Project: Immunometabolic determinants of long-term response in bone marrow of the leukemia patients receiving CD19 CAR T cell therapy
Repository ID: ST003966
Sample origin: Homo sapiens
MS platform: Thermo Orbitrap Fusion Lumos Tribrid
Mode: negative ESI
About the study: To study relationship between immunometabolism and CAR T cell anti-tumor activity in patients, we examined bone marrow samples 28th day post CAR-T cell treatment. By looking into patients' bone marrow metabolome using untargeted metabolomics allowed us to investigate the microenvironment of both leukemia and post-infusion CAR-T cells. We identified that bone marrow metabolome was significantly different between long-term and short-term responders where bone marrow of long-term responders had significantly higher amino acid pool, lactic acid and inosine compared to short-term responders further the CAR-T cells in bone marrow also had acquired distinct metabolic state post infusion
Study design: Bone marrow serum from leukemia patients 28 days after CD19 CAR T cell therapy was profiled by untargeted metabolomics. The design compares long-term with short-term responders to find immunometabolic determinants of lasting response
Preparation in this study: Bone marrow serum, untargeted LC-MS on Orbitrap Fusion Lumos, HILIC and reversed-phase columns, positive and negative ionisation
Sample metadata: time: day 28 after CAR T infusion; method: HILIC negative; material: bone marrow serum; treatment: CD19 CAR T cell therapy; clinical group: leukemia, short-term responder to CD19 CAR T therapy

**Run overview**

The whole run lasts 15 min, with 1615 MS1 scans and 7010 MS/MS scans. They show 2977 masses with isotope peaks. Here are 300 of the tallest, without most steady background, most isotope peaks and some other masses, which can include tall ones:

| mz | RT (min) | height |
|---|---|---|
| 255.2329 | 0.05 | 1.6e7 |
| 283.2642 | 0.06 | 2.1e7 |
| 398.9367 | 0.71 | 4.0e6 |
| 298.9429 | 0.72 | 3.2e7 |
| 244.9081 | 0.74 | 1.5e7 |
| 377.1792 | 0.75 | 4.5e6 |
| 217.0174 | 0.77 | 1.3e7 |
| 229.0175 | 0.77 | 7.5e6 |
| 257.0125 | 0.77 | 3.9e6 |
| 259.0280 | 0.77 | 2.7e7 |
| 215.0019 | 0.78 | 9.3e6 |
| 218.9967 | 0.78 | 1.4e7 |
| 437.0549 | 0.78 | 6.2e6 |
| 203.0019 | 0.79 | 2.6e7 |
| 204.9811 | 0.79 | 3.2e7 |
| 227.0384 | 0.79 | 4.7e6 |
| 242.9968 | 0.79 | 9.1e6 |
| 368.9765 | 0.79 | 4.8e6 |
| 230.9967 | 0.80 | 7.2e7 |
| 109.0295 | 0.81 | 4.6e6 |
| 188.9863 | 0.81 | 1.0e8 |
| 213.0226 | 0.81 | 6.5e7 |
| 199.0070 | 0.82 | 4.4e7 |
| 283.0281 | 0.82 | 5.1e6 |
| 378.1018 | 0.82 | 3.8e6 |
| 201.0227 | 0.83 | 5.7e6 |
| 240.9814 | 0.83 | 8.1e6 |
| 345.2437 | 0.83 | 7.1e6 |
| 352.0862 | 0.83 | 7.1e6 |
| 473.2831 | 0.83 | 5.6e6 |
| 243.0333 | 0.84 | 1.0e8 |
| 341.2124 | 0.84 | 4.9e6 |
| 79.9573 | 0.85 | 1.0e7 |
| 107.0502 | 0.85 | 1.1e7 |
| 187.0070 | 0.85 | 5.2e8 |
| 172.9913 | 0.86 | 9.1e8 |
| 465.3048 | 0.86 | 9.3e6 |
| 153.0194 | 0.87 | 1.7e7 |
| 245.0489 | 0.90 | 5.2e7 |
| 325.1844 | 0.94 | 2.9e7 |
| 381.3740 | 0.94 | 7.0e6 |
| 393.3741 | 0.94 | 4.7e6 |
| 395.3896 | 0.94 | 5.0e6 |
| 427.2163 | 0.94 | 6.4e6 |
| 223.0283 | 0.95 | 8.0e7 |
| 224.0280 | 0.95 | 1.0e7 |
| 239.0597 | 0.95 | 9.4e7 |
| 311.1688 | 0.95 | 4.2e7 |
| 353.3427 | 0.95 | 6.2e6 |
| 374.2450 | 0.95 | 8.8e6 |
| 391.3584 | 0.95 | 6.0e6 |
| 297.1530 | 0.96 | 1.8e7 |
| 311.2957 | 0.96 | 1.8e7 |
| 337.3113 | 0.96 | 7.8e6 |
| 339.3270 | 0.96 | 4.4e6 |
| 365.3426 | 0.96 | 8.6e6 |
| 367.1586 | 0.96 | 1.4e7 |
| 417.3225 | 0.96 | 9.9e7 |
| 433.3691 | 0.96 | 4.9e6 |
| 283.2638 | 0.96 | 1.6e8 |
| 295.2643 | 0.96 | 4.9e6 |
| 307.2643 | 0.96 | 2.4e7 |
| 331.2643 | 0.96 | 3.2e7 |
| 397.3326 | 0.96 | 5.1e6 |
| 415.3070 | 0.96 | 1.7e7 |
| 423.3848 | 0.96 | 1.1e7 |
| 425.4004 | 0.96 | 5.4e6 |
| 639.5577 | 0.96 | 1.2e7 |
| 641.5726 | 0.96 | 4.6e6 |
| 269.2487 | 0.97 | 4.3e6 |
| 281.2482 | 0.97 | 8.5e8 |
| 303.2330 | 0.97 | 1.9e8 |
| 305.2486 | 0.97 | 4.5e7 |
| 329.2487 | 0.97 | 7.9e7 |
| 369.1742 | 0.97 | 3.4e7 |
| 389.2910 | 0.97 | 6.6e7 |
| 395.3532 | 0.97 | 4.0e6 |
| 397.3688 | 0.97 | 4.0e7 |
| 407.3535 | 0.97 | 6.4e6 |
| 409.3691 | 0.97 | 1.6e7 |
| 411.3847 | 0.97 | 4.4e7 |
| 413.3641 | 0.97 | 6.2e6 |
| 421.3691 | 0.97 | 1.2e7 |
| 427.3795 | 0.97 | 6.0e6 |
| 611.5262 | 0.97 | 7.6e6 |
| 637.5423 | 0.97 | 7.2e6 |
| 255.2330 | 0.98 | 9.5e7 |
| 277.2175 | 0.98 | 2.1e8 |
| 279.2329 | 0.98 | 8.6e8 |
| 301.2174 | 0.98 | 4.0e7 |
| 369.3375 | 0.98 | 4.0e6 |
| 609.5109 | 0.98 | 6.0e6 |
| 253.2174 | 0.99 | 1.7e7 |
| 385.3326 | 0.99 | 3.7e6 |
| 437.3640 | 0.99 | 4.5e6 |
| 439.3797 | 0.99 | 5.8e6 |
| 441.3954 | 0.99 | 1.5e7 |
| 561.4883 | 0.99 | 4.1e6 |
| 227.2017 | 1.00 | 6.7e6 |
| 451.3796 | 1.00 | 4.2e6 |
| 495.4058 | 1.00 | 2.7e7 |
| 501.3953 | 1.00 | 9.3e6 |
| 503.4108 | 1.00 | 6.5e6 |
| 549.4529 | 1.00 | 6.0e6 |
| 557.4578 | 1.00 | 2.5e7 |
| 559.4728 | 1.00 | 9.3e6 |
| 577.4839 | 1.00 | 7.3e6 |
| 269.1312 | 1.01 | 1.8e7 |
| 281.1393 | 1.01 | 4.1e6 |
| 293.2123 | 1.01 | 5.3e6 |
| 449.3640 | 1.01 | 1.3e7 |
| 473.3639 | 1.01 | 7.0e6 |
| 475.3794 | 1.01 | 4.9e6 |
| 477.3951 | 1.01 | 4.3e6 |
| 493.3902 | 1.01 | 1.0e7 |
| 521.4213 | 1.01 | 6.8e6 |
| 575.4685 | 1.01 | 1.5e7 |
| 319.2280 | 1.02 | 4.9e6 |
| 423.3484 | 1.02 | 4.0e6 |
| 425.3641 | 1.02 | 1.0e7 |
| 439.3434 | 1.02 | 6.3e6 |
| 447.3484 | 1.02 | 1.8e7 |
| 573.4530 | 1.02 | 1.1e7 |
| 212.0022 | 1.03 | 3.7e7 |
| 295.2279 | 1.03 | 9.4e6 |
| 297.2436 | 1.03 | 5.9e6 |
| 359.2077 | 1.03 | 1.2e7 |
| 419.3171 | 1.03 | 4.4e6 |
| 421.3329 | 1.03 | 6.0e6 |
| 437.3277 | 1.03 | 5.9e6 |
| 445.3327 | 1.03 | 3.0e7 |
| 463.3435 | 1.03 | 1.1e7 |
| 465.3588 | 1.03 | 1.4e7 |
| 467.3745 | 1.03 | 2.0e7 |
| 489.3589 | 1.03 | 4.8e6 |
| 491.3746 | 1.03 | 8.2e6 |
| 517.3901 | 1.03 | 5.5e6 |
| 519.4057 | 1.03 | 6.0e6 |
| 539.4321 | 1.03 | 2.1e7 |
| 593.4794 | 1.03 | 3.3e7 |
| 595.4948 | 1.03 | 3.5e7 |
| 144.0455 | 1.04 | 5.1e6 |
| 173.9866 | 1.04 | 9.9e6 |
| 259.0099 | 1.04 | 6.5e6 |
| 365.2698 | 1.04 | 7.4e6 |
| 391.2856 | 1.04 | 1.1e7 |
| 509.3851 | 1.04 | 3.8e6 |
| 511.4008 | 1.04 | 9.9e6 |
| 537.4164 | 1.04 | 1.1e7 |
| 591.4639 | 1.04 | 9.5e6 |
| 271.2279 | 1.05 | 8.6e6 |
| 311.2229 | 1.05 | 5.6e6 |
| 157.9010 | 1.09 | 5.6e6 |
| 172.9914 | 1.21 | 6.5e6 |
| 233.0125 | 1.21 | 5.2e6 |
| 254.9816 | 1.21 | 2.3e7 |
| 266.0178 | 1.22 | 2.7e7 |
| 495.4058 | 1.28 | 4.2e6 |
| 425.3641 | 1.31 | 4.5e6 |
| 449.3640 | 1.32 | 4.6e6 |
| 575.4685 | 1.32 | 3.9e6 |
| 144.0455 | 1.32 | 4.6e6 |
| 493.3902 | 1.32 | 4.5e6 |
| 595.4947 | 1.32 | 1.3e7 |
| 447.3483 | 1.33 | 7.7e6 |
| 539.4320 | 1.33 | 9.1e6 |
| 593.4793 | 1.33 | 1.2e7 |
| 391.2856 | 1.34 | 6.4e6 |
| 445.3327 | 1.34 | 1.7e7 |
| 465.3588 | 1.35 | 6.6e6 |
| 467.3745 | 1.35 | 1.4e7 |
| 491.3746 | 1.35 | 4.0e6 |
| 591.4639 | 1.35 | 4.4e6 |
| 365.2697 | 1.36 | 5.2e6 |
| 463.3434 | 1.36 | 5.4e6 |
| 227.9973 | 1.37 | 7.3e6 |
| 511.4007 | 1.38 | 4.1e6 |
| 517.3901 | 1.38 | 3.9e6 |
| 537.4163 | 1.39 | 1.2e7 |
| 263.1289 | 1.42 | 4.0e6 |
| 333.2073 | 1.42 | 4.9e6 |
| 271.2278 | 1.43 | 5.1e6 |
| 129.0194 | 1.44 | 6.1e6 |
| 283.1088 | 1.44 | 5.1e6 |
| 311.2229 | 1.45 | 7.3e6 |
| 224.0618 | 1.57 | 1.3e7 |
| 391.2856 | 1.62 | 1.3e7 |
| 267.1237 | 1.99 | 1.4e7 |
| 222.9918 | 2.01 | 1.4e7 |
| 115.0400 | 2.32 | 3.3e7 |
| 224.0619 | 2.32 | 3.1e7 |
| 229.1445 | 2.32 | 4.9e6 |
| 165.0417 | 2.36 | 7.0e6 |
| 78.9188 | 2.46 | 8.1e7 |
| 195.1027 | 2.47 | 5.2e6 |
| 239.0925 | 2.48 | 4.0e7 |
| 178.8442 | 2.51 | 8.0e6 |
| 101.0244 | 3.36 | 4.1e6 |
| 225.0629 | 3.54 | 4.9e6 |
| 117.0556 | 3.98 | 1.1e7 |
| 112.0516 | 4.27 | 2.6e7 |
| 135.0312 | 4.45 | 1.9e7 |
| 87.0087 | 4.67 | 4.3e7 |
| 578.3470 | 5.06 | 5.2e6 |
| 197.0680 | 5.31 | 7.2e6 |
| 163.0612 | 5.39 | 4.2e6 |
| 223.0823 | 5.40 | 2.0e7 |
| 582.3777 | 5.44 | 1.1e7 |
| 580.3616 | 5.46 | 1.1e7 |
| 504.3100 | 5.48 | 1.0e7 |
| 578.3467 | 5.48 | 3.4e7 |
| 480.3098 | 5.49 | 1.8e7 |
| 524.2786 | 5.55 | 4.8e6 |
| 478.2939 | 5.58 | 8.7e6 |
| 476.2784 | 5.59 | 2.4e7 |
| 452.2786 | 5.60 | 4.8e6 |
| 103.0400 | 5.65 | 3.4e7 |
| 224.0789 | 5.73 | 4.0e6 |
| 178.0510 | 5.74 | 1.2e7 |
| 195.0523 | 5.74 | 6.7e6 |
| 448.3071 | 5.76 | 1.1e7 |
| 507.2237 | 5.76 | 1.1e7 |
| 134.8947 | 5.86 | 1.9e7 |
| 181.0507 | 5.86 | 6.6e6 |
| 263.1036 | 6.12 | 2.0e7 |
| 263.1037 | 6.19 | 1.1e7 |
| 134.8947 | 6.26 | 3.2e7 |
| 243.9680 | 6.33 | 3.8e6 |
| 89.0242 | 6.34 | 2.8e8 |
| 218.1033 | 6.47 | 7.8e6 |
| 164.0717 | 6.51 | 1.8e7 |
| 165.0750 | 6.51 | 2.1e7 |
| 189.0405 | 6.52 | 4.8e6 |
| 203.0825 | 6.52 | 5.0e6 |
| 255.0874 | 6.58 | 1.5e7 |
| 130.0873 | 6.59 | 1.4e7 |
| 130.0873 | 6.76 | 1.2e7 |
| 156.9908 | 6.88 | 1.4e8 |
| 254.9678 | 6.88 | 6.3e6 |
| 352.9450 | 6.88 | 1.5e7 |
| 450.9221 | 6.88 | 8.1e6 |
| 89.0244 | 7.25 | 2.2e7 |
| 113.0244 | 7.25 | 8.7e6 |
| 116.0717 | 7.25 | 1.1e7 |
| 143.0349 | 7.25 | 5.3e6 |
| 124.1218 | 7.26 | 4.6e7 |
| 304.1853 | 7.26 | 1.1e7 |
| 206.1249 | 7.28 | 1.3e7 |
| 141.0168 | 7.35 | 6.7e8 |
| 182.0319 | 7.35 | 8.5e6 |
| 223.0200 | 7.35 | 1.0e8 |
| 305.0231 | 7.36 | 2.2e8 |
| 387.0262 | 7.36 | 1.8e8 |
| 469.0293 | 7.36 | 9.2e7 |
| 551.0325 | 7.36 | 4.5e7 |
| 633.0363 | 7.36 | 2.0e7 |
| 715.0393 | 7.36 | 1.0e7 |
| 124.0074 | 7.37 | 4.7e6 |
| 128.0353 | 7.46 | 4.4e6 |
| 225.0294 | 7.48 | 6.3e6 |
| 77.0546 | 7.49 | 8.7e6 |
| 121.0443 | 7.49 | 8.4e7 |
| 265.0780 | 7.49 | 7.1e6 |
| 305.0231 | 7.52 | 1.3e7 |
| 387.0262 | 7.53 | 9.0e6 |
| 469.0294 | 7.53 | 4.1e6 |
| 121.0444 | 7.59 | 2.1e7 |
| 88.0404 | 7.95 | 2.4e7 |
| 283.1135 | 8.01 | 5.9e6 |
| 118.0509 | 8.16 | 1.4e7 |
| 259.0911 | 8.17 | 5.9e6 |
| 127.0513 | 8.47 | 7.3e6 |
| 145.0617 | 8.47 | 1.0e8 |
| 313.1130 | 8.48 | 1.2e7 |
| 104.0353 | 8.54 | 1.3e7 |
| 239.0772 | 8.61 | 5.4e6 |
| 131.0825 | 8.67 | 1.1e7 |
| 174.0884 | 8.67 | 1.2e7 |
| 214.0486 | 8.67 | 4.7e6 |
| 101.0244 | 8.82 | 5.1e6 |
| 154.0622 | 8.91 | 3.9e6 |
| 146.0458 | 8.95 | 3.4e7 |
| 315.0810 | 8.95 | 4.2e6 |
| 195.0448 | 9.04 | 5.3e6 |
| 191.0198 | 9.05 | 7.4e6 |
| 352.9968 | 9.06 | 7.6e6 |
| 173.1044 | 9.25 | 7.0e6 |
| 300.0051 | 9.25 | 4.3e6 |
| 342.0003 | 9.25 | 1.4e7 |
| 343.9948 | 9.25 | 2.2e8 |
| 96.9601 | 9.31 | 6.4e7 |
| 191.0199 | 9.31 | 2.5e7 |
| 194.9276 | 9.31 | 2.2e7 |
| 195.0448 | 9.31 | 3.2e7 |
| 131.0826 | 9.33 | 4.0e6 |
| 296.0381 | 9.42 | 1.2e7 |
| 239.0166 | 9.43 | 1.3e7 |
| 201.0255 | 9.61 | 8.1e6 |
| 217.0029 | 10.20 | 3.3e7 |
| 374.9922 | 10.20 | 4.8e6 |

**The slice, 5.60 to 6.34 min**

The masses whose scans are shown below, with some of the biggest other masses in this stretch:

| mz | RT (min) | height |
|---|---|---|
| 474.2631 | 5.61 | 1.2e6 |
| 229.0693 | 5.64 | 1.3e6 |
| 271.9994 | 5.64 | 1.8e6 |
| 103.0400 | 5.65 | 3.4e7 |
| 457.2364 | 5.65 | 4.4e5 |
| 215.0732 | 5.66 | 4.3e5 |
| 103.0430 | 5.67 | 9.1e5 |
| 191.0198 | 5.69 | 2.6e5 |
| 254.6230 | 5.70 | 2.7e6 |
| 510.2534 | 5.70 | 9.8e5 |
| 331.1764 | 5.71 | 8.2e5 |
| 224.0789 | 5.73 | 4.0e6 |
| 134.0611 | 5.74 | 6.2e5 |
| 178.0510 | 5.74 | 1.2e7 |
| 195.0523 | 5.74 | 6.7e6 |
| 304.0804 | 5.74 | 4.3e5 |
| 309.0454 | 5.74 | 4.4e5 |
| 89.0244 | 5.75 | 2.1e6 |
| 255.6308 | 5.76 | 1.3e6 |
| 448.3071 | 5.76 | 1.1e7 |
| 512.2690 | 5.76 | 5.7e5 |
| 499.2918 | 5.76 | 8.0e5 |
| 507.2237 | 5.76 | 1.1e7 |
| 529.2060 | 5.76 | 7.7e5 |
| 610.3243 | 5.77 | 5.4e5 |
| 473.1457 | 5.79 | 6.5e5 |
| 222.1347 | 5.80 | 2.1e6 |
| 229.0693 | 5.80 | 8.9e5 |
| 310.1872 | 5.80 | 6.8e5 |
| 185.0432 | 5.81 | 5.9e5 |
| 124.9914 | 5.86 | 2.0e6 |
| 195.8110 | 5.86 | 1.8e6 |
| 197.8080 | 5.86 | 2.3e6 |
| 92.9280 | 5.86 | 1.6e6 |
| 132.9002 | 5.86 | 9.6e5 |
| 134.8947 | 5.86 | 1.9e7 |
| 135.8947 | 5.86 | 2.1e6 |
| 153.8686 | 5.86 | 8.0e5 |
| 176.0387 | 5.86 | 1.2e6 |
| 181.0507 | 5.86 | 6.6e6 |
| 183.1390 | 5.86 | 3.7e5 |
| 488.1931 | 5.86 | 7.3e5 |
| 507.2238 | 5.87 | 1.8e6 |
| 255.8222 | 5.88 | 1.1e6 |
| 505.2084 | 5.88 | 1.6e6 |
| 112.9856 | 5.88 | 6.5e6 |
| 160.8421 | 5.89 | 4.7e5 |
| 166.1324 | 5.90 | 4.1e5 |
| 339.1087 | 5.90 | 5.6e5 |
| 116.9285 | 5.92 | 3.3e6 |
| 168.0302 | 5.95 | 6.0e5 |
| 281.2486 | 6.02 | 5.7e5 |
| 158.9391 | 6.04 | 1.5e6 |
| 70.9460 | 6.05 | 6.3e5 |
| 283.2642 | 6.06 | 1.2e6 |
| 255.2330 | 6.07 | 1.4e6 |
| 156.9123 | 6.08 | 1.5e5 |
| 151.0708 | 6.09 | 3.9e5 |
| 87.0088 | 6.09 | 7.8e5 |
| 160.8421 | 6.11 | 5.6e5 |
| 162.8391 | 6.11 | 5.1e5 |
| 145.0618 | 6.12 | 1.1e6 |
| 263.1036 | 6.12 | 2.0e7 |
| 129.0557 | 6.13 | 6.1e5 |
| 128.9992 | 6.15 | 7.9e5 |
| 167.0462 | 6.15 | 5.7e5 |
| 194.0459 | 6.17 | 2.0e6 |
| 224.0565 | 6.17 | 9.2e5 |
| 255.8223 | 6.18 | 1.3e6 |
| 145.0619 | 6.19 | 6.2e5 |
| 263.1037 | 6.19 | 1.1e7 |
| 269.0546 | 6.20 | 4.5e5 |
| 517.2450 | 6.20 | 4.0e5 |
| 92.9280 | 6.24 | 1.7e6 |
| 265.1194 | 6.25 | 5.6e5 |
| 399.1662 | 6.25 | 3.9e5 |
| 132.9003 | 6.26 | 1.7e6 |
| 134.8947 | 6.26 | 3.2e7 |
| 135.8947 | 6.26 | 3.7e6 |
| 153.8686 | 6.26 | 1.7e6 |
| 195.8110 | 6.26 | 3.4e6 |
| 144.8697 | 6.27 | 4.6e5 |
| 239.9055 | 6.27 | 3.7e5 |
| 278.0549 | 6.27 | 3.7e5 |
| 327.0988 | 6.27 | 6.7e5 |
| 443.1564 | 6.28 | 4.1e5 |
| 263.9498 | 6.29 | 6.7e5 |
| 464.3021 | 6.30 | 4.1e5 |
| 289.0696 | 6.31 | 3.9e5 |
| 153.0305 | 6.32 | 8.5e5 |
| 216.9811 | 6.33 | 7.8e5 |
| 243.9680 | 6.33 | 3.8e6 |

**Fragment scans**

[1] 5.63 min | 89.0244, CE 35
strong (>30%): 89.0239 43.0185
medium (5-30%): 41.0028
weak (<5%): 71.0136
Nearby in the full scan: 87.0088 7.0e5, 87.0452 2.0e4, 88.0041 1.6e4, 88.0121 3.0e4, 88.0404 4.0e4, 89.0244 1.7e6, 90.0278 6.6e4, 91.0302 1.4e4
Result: The ion is C3H5O3-.
Peak assignments: 89.0239 = C3H5O3- precursor; 43.0185 = C2H3O-; 41.0028 = C2HO-

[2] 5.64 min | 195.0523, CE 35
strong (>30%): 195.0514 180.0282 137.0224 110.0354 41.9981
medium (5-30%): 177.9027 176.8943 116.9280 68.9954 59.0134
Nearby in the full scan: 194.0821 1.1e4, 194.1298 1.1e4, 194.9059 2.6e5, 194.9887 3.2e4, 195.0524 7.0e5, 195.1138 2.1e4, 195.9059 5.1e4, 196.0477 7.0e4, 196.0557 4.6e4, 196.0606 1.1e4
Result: Ion C7H7N4O3-, likely [M-H]- of C7H8N4O3; structure open. Class: Imidazopyrimidines.
Peak assignments: 195.0514 = C7H7N4O3- precursor; 180.0282 = C6H4N4O3-•; 137.0224 = C5H3N3O2-•; 110.0354 = C4H4N3O-; 59.0134 = C2H3O2-; 41.9981 = CNO-
Ranked candidates for C7H8N4O3 [M-H]-: 1,7-dimethyluric acid, Cn1c(=O)[nH]c2[nH]c(=O)n(C)c2c1=O, p=0.45; 6,8-dihydroxy-3,7-dimethylpurin-2-one, Cn1c(=O)[nH]c(=O)c2c1[nH]c(=O)n2C, p=0.11; 1,3-dimethyluric acid, Cn1c(=O)c2[nH]c(=O)[nH]c2n(C)c1=O, p=0.10; Cn1c(=O)n(C)c2c(=O)[nH]c(=O)[nH]c21, p=0.04; other, p=0.30

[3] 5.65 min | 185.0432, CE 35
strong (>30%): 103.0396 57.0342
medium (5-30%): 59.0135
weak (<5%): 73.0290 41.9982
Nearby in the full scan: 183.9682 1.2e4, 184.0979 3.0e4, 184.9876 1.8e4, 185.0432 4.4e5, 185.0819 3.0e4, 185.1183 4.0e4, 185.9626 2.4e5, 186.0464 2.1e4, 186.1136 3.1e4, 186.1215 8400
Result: Ion C6H10NaO5-, likely [M+Na-2H]- of C6H12O5; structure open. Class: Organooxygen compounds. Another ion of the same compound would help confirm this.
Peak assignments: 103.0396 = C4H7O3-; 73.0290 = C3H5O2-; 59.0135 = C2H3O2-; 57.0342 = C3H5O-

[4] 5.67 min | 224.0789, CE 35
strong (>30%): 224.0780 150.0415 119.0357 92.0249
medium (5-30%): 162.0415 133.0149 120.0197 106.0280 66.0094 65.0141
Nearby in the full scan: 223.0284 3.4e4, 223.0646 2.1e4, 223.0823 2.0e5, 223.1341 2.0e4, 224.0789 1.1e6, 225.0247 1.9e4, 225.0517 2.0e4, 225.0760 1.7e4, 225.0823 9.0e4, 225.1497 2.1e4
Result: C8H11N5O3, seen as [M-H]-. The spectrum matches Acyclovir, Nc1nc2c(ncn2COCCO)c(=O)[nH]1 (MSI level 2). A positional isomer or stereoisomer could give the same spectrum. Belongs to Imidazopyrimidines.
Peak assignments: 224.0780 = C8H10N5O3- precursor; 162.0415 = C6H4N5O- (*Cn1cnc2c(=O)[nH]c(N)nc21); 150.0415 = C5H4N5O- (*n1cnc2c(=O)[nH]c(N)nc21); 119.0357 = C5H3N4-; 106.0280 = C4H2N4-•; 92.0249 = C4H2N3-; 65.0141 = C3HN2-

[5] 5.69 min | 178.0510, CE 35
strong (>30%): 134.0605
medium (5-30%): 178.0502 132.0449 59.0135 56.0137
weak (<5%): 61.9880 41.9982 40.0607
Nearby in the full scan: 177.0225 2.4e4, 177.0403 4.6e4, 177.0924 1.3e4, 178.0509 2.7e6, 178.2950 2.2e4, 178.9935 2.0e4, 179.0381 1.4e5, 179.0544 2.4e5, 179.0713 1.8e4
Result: The ion is C9H8NO3-.
Peak assignments: 178.0502 = C9H8NO3- precursor; 134.0605 = C8H8NO-; 132.0449 = C8H6NO-; 59.0135 = C2H3O2-; 56.0137 = C2H2NO-

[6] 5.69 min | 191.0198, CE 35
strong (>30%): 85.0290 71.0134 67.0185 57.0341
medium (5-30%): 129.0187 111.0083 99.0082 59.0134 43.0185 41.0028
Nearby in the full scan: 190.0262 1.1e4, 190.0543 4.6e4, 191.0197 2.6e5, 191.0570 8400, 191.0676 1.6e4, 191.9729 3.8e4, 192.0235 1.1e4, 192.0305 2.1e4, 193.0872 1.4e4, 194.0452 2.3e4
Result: Ion C6H7O7-, likely [M-H]- of C6H8O7; structure open.
Peak assignments: 129.0187 = C5H5O4-; 111.0083 = C5H3O3-; 99.0082 = C4H3O3-; 85.0290 = C4H5O2-; 71.0134 = C3H3O2-; 67.0185 = C4H3O-; 59.0134 = C2H3O2-; 57.0341 = C3H5O-; 43.0185 = C2H3O-; 41.0028 = C2HO-
Ranked candidates for C6H8O7 [M-H]-: Citric acid, O=C(O)CC(O)(CC(=O)O)C(=O)O, p=0.28; 3,5,6-trihydroxy-4-oxooxane-2-carboxylic acid, O=C1C(O)C(O)OC(C(=O)O)C1O, p=0.12; Isocitric acid, O=C(O)CC(C(=O)O)C(O)C(=O)O, p=0.10; Glucaro-1,4-lactone, O=C1OC(C(O)C(=O)O)C(O)C1O, p=0.08; other, p=0.42

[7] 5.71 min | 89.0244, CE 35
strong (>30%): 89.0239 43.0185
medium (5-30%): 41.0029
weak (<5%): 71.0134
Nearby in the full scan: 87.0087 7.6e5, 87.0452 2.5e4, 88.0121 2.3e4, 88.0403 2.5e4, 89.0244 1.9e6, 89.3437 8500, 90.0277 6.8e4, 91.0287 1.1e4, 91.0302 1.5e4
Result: The ion is C3H5O3-.
Peak assignments: 89.0239 = C3H5O3- precursor; 43.0185 = C2H3O-; 41.0029 = C2HO-

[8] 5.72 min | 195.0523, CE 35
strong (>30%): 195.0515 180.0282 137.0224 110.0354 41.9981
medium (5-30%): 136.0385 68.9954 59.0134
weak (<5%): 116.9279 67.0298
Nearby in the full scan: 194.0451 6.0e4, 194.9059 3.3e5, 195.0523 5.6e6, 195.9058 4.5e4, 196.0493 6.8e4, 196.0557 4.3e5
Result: The ion is C7H7N4O3-. Class: Imidazopyrimidines.
Peak assignments: 195.0515 = C7H7N4O3- precursor; 180.0282 = C6H4N4O3-•; 137.0224 = C5H3N3O2-•; 110.0354 = C4H4N3O-; 59.0134 = C2H3O2-; 41.9981 = CNO-

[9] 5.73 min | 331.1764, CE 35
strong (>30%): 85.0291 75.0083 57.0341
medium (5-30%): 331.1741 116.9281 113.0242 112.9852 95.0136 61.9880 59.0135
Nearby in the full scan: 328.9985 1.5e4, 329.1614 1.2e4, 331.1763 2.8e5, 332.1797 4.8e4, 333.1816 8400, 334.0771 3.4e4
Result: The ion is C16H27O7-.
Peak assignments: 331.1741 = C16H27O7- precursor; 113.0242 = C5H5O3-; 95.0136 = C5H3O2-; 85.0291 = C4H5O2-; 75.0083 = C2H3O3-; 59.0135 = C2H3O2-; 57.0341 = C3H5O-

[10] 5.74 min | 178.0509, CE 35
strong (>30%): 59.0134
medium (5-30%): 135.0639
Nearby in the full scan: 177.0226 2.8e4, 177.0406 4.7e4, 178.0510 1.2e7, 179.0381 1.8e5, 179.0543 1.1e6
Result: The ion is C9H8NO3-.
Peak assignments: 59.0134 = C2H3O2-

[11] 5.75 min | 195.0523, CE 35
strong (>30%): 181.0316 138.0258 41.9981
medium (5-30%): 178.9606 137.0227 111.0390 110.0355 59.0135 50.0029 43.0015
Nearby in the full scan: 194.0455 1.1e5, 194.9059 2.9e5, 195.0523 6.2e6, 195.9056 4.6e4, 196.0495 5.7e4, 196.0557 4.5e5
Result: Ion C7H7N4O3-, likely [M-H]- of C7H8N4O3; structure open. Class: Imidazopyrimidines.
Peak assignments: 137.0227 = C5H3N3O2-•; 110.0355 = C4H4N3O-; 59.0135 = C2H3O2-; 50.0029 = C3N-; 41.9981 = CNO-
Ranked candidates for C7H8N4O3 [M-H]-: 1,7-dimethyluric acid, Cn1c(=O)[nH]c2[nH]c(=O)n(C)c2c1=O, p=0.11; 6,8-dihydroxy-3,7-dimethylpurin-2-one, Cn1c(=O)[nH]c(=O)c2c1[nH]c(=O)n2C, p=0.07; 1,3-dimethyluric acid, Cn1c(=O)c2[nH]c(=O)[nH]c2n(C)c1=O, p=0.06; Cn1c(=O)n(C)c2c(=O)[nH]c(=O)[nH]c21, p=0.05; Cn1c(=O)[nH]c(=O)c2[nH]c(=O)n(C)c21, p=0.04; other, p=0.67

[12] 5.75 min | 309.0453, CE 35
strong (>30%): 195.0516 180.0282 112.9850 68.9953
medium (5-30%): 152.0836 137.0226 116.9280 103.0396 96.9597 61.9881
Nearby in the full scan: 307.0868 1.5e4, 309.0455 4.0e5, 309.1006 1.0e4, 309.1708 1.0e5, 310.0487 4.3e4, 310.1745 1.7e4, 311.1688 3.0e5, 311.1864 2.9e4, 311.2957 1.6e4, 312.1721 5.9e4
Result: Comes out with scan 2, and the two masses fit one molecule, C7H8N4O3, as [M-H]- there and [M+CF3COO]- here. So this ion is probably C9H8F3N4O5-.
Peak assignments: 112.9850 = C2F3O2-; 103.0396 = C4H7O3-; 68.9953 = CF3-

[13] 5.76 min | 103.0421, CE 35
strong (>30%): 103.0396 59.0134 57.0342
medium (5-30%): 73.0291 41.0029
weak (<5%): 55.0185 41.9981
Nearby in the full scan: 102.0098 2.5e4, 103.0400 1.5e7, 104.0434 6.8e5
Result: The ion is C4H7O3-.
Peak assignments: 103.0396 = C4H7O3- precursor; 73.0291 = C3H5O2-; 59.0134 = C2H3O2-; 57.0342 = C3H5O-; 41.0029 = C2HO-

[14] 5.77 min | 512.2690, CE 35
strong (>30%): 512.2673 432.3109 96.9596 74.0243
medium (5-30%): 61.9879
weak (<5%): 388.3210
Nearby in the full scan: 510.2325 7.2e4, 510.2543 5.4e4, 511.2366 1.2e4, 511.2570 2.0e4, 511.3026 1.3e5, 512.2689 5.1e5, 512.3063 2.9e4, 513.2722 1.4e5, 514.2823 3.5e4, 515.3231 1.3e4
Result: The ion is C26H42NO7S-. Class: Steroids and steroid derivatives.
Peak assignments: 512.2673 = C26H42NO7S- precursor; 432.3109 = C26H42NO4-; 388.3210 = C25H42NO2-; 96.9596 = HO4S-; 74.0243 = C2H4NO2-

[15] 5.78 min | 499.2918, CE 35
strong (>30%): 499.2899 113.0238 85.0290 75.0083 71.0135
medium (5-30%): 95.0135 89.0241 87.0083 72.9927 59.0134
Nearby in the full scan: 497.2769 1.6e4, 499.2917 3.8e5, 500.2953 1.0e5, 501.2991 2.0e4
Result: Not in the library, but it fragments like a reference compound (CC(=O)OC(COC1OC(CO)C(O)C(O)C1O)C1(C)C=C2CCC3C(C)(C)C(O)CCC3(C)C2CC1) offset by -26.0157 = -C2H2. 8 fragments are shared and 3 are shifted. Ion C26H43O9-, neutral C26H44O9. The link is tentative.
Peak assignments: 499.2899 = C26H43O9- precursor; 113.0238 = C5H5O3-; 95.0135 = C5H3O2-; 89.0241 = C3H5O3-; 87.0083 = C3H3O3-; 85.0290 = C4H5O2-; 75.0083 = C2H3O3-; 72.9927 = C2HO3-; 71.0135 = C3H3O2-; 59.0134 = C2H3O2-

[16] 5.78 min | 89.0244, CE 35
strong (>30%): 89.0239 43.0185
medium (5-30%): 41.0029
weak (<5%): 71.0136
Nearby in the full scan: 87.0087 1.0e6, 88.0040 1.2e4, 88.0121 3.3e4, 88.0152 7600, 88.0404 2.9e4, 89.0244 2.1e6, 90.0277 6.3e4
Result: The ion is C3H5O3-.
Peak assignments: 89.0239 = C3H5O3- precursor; 43.0185 = C2H3O-; 41.0029 = C2HO-

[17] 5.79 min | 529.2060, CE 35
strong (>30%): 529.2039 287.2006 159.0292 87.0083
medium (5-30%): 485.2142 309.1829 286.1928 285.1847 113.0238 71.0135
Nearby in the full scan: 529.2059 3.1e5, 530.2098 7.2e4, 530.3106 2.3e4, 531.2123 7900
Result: Ion C26H34NaO10-, likely [M+Na-2H]- of C26H36O10; structure open. Another ion of the same compound would help confirm this.
Peak assignments: 529.2039 = C26H34NaO10- precursor; 485.2142 = C25H34NaO8-; 309.1829 = C19H26NaO2-; 287.2006 = C19H27O2-; 286.1928 = C19H26O2-•; 285.1847 = C19H25O2-; 159.0292 = C6H7O5-; 113.0238 = C5H5O3-; 87.0083 = C3H3O3-; 71.0135 = C3H3O2-

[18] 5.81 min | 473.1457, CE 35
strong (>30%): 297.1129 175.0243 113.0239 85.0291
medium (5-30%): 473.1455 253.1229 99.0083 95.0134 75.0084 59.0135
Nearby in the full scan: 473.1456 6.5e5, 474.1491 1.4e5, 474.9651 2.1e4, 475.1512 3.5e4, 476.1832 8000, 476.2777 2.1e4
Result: The ion is C24H25O10-.
Peak assignments: 473.1455 = C24H25O10- precursor; 253.1229 = C17H17O2-; 175.0243 = C6H7O6-; 113.0239 = C5H5O3-; 99.0083 = C4H3O3-; 95.0134 = C5H3O2-; 85.0291 = C4H5O2-; 75.0084 = C2H3O3-; 59.0135 = C2H3O2-

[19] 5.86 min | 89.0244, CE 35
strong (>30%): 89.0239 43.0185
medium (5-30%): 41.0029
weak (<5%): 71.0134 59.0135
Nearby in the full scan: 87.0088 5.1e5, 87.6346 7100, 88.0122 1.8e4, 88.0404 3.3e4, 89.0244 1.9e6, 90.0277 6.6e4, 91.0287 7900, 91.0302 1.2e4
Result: The ion is C3H5O3-.
Peak assignments: 89.0239 = C3H5O3- precursor; 43.0185 = C2H3O-; 41.0029 = C2HO-

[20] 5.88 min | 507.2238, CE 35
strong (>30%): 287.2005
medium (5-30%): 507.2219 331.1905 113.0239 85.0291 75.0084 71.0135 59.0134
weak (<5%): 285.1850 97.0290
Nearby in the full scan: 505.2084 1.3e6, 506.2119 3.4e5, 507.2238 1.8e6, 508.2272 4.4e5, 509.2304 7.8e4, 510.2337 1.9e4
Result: Ion C26H35O10-, likely [M-H]- of C26H36O10; structure open.
Peak assignments: 507.2219 = C26H35O10- precursor; 331.1905 = C20H27O4-; 287.2005 = C19H27O2-; 285.1850 = C19H25O2-; 113.0239 = C5H5O3-; 97.0290 = C5H5O2-; 85.0291 = C4H5O2-; 75.0084 = C2H3O3-; 71.0135 = C3H3O2-; 59.0134 = C2H3O2-

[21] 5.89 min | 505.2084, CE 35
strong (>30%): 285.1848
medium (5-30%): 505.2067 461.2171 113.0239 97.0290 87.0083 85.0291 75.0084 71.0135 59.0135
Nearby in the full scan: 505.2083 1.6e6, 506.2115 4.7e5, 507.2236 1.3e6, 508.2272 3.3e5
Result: Ion C26H33O10-, likely [M-H]- of C26H34O10; structure open.
Peak assignments: 505.2067 = C26H33O10- precursor; 461.2171 = C25H33O8-; 285.1848 = C19H25O2-; 113.0239 = C5H5O3-; 97.0290 = C5H5O2-; 87.0083 = C3H3O3-; 85.0291 = C4H5O2-; 75.0084 = C2H3O3-; 71.0135 = C3H3O2-; 59.0135 = C2H3O2-

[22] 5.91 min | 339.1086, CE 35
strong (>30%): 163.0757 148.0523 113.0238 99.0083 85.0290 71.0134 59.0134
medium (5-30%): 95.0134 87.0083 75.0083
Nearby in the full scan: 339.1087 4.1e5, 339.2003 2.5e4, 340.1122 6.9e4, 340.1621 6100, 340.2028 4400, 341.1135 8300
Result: Ion C16H19O8-, likely [M-H]- of C16H20O8; structure open. Class: Organooxygen compounds.
Peak assignments: 163.0757 = C10H11O2-; 148.0523 = C9H8O2-•; 113.0238 = C5H5O3-; 99.0083 = C4H3O3-; 95.0134 = C5H3O2-; 87.0083 = C3H3O3-; 85.0290 = C4H5O2-; 75.0083 = C2H3O3-; 71.0134 = C3H3O2-; 59.0134 = C2H3O2-

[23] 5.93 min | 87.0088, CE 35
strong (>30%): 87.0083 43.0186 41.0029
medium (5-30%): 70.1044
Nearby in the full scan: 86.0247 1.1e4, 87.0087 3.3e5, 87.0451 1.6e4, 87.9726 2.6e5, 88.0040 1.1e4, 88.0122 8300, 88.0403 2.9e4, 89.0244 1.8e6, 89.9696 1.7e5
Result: The ion is C3H3O3-.
Peak assignments: 87.0083 = C3H3O3- precursor; 43.0186 = C2H3O-; 41.0029 = C2HO-

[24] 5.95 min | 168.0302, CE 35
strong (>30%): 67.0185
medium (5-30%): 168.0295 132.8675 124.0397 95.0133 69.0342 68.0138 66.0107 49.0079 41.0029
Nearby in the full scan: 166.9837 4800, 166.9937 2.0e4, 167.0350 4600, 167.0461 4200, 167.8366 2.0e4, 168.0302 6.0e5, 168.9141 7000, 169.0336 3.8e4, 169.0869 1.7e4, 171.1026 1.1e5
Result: Neutral formula C7H7NO4 ([M-H]-); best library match N-(2-furoyl)glycine, SMILES N(CC(=O)O)C(=O)c1ccco1. No standard was run, so an isomer is possible. Class: Carboxylic acids and derivatives.
Peak assignments: 168.0295 = C7H6NO4- precursor; 124.0397 = C6H6NO2-; 95.0133 = C5H3O2- (*C(=O)c1ccco1); 69.0342 = C4H5O-; 68.0138 = C3H2NO-; 67.0185 = C4H3O- (*c1ccco1); 66.0107 = C4H2O-•; 49.0079 = C4H-; 41.0029 = C2HO-

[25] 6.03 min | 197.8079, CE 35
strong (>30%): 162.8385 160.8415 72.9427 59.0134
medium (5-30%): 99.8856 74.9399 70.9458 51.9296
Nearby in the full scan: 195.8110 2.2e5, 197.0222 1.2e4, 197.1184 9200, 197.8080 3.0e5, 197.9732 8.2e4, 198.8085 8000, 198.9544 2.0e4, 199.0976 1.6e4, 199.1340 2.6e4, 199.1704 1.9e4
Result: Likely inorganic or metal-containing ion.

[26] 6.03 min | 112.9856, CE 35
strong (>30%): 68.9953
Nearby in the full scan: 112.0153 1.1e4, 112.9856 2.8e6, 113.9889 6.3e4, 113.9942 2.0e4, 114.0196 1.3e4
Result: [M-H]- of C2HF3O2; a weak lead is Trifluoroacetic acid, O=C(O)C(F)(F)F or something close to it. Class: Carboxylic acids and derivatives.
Peak assignments: 68.9953 = CF3-
Ranked candidates for C2HF3O2 [M-H]-: Trifluoroacetic acid, O=C(O)C(F)(F)F, p=0.49; other, p=0.51

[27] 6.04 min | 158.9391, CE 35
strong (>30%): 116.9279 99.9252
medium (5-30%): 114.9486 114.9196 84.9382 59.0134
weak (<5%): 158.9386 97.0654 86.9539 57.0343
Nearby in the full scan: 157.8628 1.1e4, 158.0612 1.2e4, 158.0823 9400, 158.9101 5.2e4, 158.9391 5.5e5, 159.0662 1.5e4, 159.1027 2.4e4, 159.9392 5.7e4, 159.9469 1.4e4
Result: Likely inorganic or metal-containing ion.

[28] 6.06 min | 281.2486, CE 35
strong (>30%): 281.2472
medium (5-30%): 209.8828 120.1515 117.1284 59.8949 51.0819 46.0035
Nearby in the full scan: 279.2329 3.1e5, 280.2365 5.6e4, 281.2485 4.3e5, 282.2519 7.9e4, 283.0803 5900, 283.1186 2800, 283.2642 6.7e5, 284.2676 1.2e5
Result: The ion is C18H33O2-.

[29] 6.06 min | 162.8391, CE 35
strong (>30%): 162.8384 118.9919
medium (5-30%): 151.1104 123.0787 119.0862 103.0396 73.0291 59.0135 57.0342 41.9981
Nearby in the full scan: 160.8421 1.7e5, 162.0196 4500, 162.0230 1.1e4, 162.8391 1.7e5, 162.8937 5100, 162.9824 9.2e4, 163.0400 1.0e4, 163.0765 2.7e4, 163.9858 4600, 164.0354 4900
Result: Unknown.

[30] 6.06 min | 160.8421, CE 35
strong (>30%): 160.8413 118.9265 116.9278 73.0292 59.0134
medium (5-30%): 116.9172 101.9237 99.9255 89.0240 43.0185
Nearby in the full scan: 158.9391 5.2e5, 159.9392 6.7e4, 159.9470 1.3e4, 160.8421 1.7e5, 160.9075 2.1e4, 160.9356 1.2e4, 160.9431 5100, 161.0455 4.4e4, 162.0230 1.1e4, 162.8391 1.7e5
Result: No confident match or formula.

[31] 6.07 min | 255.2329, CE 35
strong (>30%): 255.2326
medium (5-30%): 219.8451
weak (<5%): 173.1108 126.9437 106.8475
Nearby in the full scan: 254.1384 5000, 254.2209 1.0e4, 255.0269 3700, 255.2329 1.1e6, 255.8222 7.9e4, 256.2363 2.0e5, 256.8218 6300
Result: Best ion formula, uncertain: C16H31O2-.

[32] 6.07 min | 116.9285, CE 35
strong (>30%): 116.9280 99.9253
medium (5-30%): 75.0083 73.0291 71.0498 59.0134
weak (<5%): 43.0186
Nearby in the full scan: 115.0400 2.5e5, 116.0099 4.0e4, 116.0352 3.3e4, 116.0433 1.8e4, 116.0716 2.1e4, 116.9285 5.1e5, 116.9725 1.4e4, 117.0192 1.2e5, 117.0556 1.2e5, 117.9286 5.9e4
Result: Unknown.

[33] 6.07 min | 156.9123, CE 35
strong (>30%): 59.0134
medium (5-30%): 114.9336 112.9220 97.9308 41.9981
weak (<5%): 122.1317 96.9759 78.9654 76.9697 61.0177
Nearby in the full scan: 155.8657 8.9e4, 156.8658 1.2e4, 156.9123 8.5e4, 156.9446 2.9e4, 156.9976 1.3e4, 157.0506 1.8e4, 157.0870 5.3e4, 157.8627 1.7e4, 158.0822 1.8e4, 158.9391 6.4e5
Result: No annotation. The spectrum may be mixed.

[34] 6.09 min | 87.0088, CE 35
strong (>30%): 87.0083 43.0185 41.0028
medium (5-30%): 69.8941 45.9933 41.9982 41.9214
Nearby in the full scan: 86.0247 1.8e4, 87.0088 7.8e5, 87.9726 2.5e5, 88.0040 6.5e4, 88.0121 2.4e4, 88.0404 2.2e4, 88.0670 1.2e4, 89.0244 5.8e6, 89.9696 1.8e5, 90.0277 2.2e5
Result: The ion is C3H3O3-. A better scan would help confirm this.
Peak assignments: 87.0083 = C3H3O3- precursor; 43.0185 = C2H3O-; 41.0028 = C2HO-

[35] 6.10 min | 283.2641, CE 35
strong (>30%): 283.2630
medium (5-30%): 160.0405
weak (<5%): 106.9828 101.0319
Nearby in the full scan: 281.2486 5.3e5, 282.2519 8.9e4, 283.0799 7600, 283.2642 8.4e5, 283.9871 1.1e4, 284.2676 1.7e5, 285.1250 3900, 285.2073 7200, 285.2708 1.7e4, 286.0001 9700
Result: Best ion formula, uncertain: C18H35O2-.

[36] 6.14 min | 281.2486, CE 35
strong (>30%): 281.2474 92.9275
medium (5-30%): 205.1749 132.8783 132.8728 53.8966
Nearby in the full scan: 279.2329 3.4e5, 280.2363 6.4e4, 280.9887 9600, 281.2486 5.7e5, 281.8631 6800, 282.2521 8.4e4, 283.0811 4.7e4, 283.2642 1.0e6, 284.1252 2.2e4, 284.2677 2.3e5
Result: Best ion formula, uncertain: C18H33O2-.

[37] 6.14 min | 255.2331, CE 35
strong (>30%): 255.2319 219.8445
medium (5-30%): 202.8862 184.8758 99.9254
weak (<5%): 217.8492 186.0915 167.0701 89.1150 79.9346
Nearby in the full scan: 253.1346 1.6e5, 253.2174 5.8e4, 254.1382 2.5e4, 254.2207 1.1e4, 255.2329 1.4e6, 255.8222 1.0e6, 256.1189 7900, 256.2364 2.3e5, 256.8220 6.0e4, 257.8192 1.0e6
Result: Best ion formula, uncertain: C16H31O2-. A better scan would help confirm this.

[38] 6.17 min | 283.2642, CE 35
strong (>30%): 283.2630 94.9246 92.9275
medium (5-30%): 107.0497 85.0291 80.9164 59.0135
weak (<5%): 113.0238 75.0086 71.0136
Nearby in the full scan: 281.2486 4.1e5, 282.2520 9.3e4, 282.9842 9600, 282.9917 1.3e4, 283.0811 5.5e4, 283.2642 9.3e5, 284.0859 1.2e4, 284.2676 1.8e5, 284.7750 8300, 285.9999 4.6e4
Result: Ion C18H35O2-, likely [M-H]- of C18H36O2; structure open.

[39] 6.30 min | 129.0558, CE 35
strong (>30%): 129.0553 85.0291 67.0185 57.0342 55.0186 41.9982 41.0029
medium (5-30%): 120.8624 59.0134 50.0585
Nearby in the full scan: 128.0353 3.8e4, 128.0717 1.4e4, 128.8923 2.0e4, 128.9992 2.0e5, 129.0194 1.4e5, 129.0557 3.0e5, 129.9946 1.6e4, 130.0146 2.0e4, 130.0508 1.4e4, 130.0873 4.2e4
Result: The ion is C6H9O3-.
Peak assignments: 129.0553 = C6H9O3- precursor; 85.0291 = C4H5O2-; 67.0185 = C4H3O-; 59.0134 = C2H3O2-; 57.0342 = C3H5O-; 55.0186 = C3H3O-; 41.0029 = C2HO-

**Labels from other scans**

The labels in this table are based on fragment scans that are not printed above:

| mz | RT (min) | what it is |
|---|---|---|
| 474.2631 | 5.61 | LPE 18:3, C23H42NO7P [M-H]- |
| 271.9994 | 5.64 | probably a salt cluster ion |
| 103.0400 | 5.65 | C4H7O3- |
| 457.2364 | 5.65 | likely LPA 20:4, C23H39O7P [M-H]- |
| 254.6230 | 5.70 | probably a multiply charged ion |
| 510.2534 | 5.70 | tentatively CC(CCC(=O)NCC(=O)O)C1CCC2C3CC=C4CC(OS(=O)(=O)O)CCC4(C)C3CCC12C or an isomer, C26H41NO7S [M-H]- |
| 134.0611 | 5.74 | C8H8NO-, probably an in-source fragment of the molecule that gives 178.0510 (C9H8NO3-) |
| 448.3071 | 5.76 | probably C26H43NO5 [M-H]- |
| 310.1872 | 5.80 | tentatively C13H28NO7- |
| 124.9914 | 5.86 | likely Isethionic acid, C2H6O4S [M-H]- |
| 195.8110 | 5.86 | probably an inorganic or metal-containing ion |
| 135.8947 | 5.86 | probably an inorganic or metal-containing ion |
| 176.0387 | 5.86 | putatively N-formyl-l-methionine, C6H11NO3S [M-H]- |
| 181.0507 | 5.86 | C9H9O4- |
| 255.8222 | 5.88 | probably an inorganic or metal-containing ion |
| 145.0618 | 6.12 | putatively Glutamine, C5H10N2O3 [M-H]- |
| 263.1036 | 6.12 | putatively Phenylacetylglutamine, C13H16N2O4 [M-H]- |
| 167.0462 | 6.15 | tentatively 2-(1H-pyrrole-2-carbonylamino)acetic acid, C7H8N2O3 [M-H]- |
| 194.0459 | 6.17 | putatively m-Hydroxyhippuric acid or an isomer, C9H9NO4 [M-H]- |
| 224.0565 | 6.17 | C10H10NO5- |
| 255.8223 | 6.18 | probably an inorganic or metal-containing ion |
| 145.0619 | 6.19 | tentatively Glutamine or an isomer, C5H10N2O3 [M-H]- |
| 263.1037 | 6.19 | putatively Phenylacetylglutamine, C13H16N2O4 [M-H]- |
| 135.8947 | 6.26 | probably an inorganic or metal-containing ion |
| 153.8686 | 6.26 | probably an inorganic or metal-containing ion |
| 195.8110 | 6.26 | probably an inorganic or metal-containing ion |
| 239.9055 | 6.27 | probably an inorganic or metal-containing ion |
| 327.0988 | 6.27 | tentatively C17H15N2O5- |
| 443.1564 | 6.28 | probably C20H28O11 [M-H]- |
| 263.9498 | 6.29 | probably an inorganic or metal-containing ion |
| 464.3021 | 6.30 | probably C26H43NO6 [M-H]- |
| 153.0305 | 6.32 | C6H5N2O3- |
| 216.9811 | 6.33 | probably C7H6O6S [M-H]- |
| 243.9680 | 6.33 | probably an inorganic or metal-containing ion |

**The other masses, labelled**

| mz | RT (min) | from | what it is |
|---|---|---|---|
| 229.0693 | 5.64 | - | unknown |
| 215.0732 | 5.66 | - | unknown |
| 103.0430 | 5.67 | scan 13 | C4H7O3- |
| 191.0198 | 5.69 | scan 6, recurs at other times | probably C6H8O7 [M-H]- (perhaps background, or a peak's tail) |
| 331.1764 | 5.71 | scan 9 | C16H27O7- |
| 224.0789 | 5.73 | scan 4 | putatively Acyclovir, C8H11N5O3 [M-H]- |
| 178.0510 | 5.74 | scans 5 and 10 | C9H8NO3- |
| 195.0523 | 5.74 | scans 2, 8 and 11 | probably C7H8N4O3 [M-H]- |
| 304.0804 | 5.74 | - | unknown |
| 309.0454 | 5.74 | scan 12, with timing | probably [M+CF3COO]- of the molecule that gives 195.0523 (C7H8N4O3) |
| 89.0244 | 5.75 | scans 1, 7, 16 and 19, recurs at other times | C3H5O3- (perhaps background, or a peak's tail) |
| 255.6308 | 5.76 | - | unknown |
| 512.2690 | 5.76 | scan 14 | C26H42NO7S- |
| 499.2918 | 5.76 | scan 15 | C26H43O9- |
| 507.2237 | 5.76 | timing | probably [M-H]- of the molecule that gives 529.2060 (C26H36O10) |
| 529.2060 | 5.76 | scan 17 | probably C26H36O10 [M+Na-2H]- |
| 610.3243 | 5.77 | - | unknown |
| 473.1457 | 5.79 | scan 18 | C24H25O10- |
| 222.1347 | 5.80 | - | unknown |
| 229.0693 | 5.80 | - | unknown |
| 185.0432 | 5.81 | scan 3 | probably C6H12O5 [M+Na-2H]- |
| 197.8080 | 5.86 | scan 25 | probably an inorganic or metal-containing ion |
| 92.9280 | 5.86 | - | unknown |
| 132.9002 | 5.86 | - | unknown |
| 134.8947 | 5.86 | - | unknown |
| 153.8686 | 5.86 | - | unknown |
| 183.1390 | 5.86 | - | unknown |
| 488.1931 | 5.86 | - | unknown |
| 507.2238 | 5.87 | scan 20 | probably C26H36O10 [M-H]- |
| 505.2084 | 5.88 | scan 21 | probably C26H34O10 [M-H]- |
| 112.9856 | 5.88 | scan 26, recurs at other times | tentatively Trifluoroacetic acid or an isomer, C2HF3O2 [M-H]-, usually a lab contaminant (perhaps background, or a peak's tail) |
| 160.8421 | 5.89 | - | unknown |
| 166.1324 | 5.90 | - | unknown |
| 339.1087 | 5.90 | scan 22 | probably C16H20O8 [M-H]- |
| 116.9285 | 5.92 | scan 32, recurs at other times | unknown (perhaps background, or a peak's tail) |
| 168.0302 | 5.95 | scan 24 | putatively N-(2-furoyl)glycine, C7H7NO4 [M-H]- |
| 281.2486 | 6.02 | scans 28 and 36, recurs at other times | probably C18H33O2- (perhaps background, or a peak's tail) |
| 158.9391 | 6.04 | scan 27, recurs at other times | probably an inorganic or metal-containing ion (perhaps background, or a peak's tail) |
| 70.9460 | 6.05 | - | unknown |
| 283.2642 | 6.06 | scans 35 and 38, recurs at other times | probably C18H36O2 [M-H]- (perhaps background, or a peak's tail) |
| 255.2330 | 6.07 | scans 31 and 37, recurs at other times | tentatively C16H31O2- (perhaps background, or a peak's tail) |
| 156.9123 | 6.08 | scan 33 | unknown |
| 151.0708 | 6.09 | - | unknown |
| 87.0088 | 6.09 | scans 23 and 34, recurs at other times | C3H3O3- (perhaps background, or a peak's tail) |
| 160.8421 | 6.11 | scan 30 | unknown |
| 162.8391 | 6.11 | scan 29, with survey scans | probably an isotope peak of 160.8421 |
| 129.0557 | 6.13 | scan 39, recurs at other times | C6H9O3- (perhaps background, or a peak's tail) |
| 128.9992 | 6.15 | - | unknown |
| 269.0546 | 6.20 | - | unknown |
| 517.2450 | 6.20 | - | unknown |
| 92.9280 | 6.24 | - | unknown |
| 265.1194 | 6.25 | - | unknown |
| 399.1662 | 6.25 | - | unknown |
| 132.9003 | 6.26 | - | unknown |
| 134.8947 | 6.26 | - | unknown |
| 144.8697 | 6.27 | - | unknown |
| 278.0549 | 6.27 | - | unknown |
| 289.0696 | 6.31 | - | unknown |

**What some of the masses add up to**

- At 5.74 min, 2 masses probably come from one molecule, C7H8N4O3: 195.0523 [M-H]- and 309.0454 [M+CF3COO]-.
- At 5.76 min, 2 masses probably come from one molecule, C26H36O10: 529.2060 [M+Na-2H]- and 507.2237 [M-H]-.